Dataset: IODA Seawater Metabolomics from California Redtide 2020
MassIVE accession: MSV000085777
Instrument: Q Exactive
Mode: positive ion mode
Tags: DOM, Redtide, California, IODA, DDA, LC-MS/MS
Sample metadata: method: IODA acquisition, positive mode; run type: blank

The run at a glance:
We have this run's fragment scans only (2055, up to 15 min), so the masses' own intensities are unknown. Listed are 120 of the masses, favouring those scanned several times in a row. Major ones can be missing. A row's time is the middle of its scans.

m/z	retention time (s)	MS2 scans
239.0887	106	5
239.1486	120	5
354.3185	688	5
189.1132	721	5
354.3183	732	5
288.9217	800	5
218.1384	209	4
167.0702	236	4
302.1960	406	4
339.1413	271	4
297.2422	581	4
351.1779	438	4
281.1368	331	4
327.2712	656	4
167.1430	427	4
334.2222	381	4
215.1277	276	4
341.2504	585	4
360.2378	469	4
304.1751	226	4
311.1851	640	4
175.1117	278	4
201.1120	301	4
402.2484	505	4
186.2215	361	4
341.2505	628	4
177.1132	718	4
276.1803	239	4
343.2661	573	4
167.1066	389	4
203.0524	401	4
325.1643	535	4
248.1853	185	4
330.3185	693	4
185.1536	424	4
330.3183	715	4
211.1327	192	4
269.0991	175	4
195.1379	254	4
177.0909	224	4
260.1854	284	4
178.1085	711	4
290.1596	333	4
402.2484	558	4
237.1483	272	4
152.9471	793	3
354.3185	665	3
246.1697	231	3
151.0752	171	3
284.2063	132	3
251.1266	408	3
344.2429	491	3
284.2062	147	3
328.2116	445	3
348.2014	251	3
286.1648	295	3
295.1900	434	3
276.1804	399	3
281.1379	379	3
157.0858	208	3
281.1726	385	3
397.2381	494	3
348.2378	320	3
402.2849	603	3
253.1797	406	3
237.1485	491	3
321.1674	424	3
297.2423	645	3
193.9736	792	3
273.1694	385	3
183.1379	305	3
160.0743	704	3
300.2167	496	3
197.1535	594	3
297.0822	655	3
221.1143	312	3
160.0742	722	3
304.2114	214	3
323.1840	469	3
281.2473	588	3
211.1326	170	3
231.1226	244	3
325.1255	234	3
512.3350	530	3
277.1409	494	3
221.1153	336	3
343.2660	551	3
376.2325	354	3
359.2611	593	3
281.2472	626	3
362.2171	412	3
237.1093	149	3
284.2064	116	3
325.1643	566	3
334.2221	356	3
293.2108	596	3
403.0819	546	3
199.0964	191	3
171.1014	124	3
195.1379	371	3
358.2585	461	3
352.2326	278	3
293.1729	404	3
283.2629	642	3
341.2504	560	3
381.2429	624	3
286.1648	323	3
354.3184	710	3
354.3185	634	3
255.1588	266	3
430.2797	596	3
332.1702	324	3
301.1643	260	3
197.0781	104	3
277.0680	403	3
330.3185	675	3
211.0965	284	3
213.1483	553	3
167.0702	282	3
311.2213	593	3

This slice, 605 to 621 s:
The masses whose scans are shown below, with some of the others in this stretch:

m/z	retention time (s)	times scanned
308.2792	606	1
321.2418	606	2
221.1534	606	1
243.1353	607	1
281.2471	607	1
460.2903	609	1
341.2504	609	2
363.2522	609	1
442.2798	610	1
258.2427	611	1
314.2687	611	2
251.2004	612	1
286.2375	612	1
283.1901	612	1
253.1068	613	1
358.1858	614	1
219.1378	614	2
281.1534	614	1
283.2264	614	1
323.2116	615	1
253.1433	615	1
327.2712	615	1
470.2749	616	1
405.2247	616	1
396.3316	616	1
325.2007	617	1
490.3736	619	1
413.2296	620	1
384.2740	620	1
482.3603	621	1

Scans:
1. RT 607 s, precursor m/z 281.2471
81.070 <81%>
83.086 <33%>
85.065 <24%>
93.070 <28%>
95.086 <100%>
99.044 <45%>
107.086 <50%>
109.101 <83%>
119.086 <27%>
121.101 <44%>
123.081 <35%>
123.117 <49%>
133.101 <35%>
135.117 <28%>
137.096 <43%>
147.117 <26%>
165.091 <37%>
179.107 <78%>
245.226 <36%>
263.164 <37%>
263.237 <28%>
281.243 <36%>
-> The ion is C18H33O2+. Confidence 1.00.

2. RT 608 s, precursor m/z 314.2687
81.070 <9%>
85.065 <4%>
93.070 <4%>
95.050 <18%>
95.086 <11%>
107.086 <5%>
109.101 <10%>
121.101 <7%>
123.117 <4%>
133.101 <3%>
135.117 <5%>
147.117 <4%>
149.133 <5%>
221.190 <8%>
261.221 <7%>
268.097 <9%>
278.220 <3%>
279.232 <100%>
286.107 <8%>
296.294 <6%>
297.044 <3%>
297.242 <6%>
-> C18H36NO3+; most likely C18H32O3 as [M+NH4]+. No structure assigned. Confidence 0.96.
Structure candidates for C18H32O3 [M+NH4]+, most likely first:
  0.04 CCCCCCCCCCC(=O)CCC(=O)CCC(C)=O (in silico)
  0.03 octadecane-3,6,9-trione, CCCCCCCCCC(=O)CCC(=O)CCC(=O)CC
  0.03 15,15-dimethylhexadecane-2,5,13-trione, CC(=O)CCC(=O)CCCCCCCC(=O)CC(C)(C)C
  0.90 none of these

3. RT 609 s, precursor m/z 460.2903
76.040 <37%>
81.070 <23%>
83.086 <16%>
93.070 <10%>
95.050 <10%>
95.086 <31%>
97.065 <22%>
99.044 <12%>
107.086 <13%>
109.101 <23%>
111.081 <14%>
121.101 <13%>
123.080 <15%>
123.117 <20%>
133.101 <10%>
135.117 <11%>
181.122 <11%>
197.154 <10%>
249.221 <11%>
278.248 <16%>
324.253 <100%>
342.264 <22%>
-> C23H42NO8+; most likely C23H41NO8 as [M+H]+. No structure assigned. Confidence 0.85.

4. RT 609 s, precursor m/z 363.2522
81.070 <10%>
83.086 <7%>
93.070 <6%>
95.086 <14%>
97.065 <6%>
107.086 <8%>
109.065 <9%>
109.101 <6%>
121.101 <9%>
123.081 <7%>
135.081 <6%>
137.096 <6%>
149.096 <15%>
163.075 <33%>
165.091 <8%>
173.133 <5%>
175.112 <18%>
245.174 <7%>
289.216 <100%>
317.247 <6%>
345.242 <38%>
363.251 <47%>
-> The ion is C22H35O4+. Confidence 0.99.

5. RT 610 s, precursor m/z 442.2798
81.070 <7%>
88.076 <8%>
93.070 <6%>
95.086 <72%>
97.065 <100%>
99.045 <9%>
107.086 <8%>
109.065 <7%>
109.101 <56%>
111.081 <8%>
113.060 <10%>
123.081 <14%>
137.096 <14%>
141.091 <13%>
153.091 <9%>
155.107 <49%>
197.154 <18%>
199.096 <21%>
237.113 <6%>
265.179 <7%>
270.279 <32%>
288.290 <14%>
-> Best ion formula, uncertain: C23H40NO7+. Confidence 0.55.

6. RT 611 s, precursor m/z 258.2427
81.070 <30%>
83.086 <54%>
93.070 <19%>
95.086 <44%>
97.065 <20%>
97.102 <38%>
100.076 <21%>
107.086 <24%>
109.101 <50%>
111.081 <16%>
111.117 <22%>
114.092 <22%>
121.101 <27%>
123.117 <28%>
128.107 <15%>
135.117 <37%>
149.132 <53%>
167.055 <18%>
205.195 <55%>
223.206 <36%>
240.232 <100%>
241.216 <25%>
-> The ion is C15H32NO2+. Confidence 1.00.

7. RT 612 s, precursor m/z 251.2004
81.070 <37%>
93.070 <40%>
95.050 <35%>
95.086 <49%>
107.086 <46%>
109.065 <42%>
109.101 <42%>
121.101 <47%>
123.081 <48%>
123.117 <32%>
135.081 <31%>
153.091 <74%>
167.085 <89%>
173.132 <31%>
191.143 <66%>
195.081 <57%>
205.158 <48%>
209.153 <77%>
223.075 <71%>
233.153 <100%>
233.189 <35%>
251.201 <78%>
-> Neutral losses: C3H6 to 209.153, C2H6O to 205.158. The ion is C16H27O2+. Confidence 1.00.

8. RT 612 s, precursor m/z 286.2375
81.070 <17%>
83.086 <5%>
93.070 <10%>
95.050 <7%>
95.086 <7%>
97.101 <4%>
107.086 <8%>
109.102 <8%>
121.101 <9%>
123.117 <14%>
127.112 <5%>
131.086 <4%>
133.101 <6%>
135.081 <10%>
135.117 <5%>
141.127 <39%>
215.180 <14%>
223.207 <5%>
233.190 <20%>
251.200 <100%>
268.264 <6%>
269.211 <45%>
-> C16H32NO3+; most likely C16H28O3 as [M+NH4]+. No structure assigned. Confidence 0.94.

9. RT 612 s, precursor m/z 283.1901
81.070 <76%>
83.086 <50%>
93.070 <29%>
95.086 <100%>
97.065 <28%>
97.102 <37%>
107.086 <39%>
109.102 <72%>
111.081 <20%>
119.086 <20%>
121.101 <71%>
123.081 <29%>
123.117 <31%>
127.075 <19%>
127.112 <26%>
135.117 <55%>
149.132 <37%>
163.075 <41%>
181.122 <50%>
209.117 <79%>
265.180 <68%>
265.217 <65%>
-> The ion is C16H27O4+. Confidence 0.99.
Structure candidates for C16H26O4 [M+H]+, most likely first:
  0.06 bis[(Z)-hex-2-enyl] butanedioate, CCCC=CCOC(=O)CCC(=O)OCC=CCCC
  0.04 bis(3-methylbut-2-enyl) hexanedioate, CC(C)=CCOC(=O)CCCCC(=O)OCC=C(C)C
  0.90 none of these

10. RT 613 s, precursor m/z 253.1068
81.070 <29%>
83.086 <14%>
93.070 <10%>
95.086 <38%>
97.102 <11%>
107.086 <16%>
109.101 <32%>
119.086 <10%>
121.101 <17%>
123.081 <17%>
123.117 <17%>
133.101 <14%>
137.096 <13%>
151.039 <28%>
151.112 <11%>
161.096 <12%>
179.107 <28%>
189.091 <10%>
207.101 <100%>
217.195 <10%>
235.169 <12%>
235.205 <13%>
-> C13H17O5+; most likely C13H16O5 as [M+H]+. No structure assigned. Confidence 0.95.

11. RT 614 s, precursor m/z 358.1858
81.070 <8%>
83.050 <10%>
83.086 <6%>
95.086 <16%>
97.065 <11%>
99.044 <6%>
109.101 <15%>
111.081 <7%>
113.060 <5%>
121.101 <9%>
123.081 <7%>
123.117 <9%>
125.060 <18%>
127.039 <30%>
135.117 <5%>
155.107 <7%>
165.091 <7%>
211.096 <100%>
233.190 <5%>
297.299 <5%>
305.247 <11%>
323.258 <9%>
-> C17H28NO7+; most likely C17H24O7 as [M+NH4]+. No structure assigned. Confidence 0.84.

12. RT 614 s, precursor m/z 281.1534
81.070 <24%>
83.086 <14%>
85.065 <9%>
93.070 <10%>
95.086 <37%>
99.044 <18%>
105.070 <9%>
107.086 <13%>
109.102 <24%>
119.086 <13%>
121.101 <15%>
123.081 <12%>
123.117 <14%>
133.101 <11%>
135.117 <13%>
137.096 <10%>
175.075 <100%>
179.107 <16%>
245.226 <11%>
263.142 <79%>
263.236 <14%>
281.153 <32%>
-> The ion is C19H21O2+. Confidence 0.99.

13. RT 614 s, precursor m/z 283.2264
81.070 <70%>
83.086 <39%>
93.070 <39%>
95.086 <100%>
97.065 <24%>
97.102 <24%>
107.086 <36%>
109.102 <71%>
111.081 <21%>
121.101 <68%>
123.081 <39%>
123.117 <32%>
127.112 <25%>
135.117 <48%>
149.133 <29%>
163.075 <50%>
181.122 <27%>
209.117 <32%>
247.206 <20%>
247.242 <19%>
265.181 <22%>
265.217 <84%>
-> The ion is C17H31O3+. Confidence 0.99.

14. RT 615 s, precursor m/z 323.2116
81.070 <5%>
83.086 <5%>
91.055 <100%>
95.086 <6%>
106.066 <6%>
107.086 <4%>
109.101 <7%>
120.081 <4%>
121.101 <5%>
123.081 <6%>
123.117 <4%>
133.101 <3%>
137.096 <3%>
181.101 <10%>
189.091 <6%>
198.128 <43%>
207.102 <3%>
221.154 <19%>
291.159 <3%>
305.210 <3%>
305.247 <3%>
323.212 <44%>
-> C21H27N2O+; most likely C21H26N2O as [M+H]+. No structure assigned. Confidence 0.91.
Structure candidates for C21H26N2O [M+H]+, most likely first:
  0.32 3-Cyclohexyl-1,1-dibenzylurea, O=C(NC1CCCCC1)N(Cc1ccccc1)Cc1ccccc1
  0.68 none of these

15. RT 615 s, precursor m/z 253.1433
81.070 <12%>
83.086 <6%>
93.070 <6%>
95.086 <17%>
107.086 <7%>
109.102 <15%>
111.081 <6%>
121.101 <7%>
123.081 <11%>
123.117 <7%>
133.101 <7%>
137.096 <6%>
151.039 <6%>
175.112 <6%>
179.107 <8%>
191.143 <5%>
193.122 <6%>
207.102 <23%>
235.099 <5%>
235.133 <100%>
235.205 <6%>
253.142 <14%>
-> The ion is C14H21O4+. Confidence 1.00.

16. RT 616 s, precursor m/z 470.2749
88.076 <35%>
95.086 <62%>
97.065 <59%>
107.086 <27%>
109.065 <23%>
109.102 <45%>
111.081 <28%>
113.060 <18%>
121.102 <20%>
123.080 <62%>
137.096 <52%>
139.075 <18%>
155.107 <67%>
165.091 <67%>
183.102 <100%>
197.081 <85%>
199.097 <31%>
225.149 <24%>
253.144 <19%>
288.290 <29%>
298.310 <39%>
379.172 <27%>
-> The ion is C24H40NO8+. Confidence 0.96.

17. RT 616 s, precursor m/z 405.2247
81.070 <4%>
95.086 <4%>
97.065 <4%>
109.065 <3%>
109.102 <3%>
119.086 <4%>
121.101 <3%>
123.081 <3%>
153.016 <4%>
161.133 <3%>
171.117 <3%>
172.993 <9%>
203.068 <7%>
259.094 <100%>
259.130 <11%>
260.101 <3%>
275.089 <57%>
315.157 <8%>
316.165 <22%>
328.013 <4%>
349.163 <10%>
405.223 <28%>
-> Neutral losses: C4H8 to 349.163. Best ion formula, uncertain: C21H34NaO6+. Confidence 0.60.

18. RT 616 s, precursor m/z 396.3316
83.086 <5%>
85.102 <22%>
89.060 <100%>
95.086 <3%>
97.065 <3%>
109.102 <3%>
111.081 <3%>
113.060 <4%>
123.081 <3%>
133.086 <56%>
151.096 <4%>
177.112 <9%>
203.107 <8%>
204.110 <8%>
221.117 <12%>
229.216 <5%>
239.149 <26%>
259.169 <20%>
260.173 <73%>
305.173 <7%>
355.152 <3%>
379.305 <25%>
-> Neutral losses: NH3 to 379.305. Tentatively 2-[2-[2-[2-(2-decoxyethoxy)ethoxy]ethoxy]ethoxy]ethanol, CCCCCCCCCCOCCOCCOCCOCCOCCO or a related isomer (C20H42O6, [M+NH4]+). Confidence 0.52.
Structure candidates for C20H42O6 [M+NH4]+, most likely first:
  0.35 2-[2-[2-[2-(2-decoxyethoxy)ethoxy]ethoxy]ethoxy]ethanol, CCCCCCCCCCOCCOCCOCCOCCOCCO
  0.65 none of these

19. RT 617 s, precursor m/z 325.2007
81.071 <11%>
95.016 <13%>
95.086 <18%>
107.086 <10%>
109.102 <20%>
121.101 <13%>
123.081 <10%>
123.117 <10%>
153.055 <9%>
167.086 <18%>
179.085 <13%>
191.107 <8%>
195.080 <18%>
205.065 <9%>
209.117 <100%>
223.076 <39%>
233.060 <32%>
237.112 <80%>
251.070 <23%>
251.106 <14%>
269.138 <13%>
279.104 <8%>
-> Neutral losses: C4H8 to 269.138. Best ion formula, uncertain: C18H29O5+. Another ion of the same compound would help confirm this. Confidence 0.86.

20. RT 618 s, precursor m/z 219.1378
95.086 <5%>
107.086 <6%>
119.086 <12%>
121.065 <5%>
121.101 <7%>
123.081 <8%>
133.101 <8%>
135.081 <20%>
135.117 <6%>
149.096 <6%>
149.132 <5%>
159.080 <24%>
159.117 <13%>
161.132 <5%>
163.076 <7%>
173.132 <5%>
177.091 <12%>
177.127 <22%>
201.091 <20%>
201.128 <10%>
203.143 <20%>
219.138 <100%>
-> The ion is C14H19O2+. Confidence 0.99.

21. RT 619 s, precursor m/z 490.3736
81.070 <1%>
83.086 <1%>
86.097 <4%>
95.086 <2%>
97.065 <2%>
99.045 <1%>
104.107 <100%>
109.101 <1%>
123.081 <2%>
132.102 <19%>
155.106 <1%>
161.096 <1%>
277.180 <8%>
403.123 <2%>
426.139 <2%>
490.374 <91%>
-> [M+H]+ of C26H51NO7; probably LDGCC 16:0, CCCCCCCCCCCCCCCC(=O)OCC(O)COC(OCC[N+](C)(C)C)C(=O)[O-] or a near isomer. Confidence 0.83.

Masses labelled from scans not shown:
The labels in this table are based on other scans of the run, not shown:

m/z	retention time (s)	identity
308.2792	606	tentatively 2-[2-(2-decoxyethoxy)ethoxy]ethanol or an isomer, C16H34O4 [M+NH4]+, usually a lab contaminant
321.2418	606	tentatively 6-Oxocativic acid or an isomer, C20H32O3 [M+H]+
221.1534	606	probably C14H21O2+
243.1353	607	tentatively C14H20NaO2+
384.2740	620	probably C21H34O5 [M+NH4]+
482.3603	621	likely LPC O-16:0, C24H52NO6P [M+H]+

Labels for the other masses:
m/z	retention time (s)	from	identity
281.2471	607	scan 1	C18H33O2+
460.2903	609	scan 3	probably C23H41NO8 [M+H]+
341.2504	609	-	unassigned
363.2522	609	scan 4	C22H35O4+
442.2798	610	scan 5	tentatively C23H40NO7+
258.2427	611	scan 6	C15H32NO2+
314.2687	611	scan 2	probably C18H32O3 [M+NH4]+
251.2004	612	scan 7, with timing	probably [M+H-H2O]+ of the molecule that gives 286.2375 (C16H28O3)
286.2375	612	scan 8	probably C16H28O3 [M+NH4]+
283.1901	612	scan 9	C16H27O4+
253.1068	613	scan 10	probably C13H16O5 [M+H]+
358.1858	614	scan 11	probably C17H24O7 [M+NH4]+
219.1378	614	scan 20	C14H19O2+
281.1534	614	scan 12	C19H21O2+
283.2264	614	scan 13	C17H31O3+
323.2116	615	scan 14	probably C21H26N2O [M+H]+
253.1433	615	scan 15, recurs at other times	C14H21O4+ (perhaps background, or a peak's tail)
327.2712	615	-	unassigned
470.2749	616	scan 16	C24H40NO8+
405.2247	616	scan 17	tentatively C21H34NaO6+
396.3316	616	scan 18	tentatively 2-[2-[2-[2-(2-decoxyethoxy)ethoxy]ethoxy]ethoxy]ethanol or an isomer, C20H42O6 [M+NH4]+, usually a lab contaminant
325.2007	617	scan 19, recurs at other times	tentatively C18H29O5+ (perhaps background, or a peak's tail)
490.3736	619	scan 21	likely LDGCC 16:0 or an isomer, C26H51NO7 [M+H]+
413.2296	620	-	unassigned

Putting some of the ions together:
- At 612 s, 2 masses probably come from one molecule, C16H28O3: 286.2375 [M+NH4]+ and 251.2004 [M+H-H2O]+.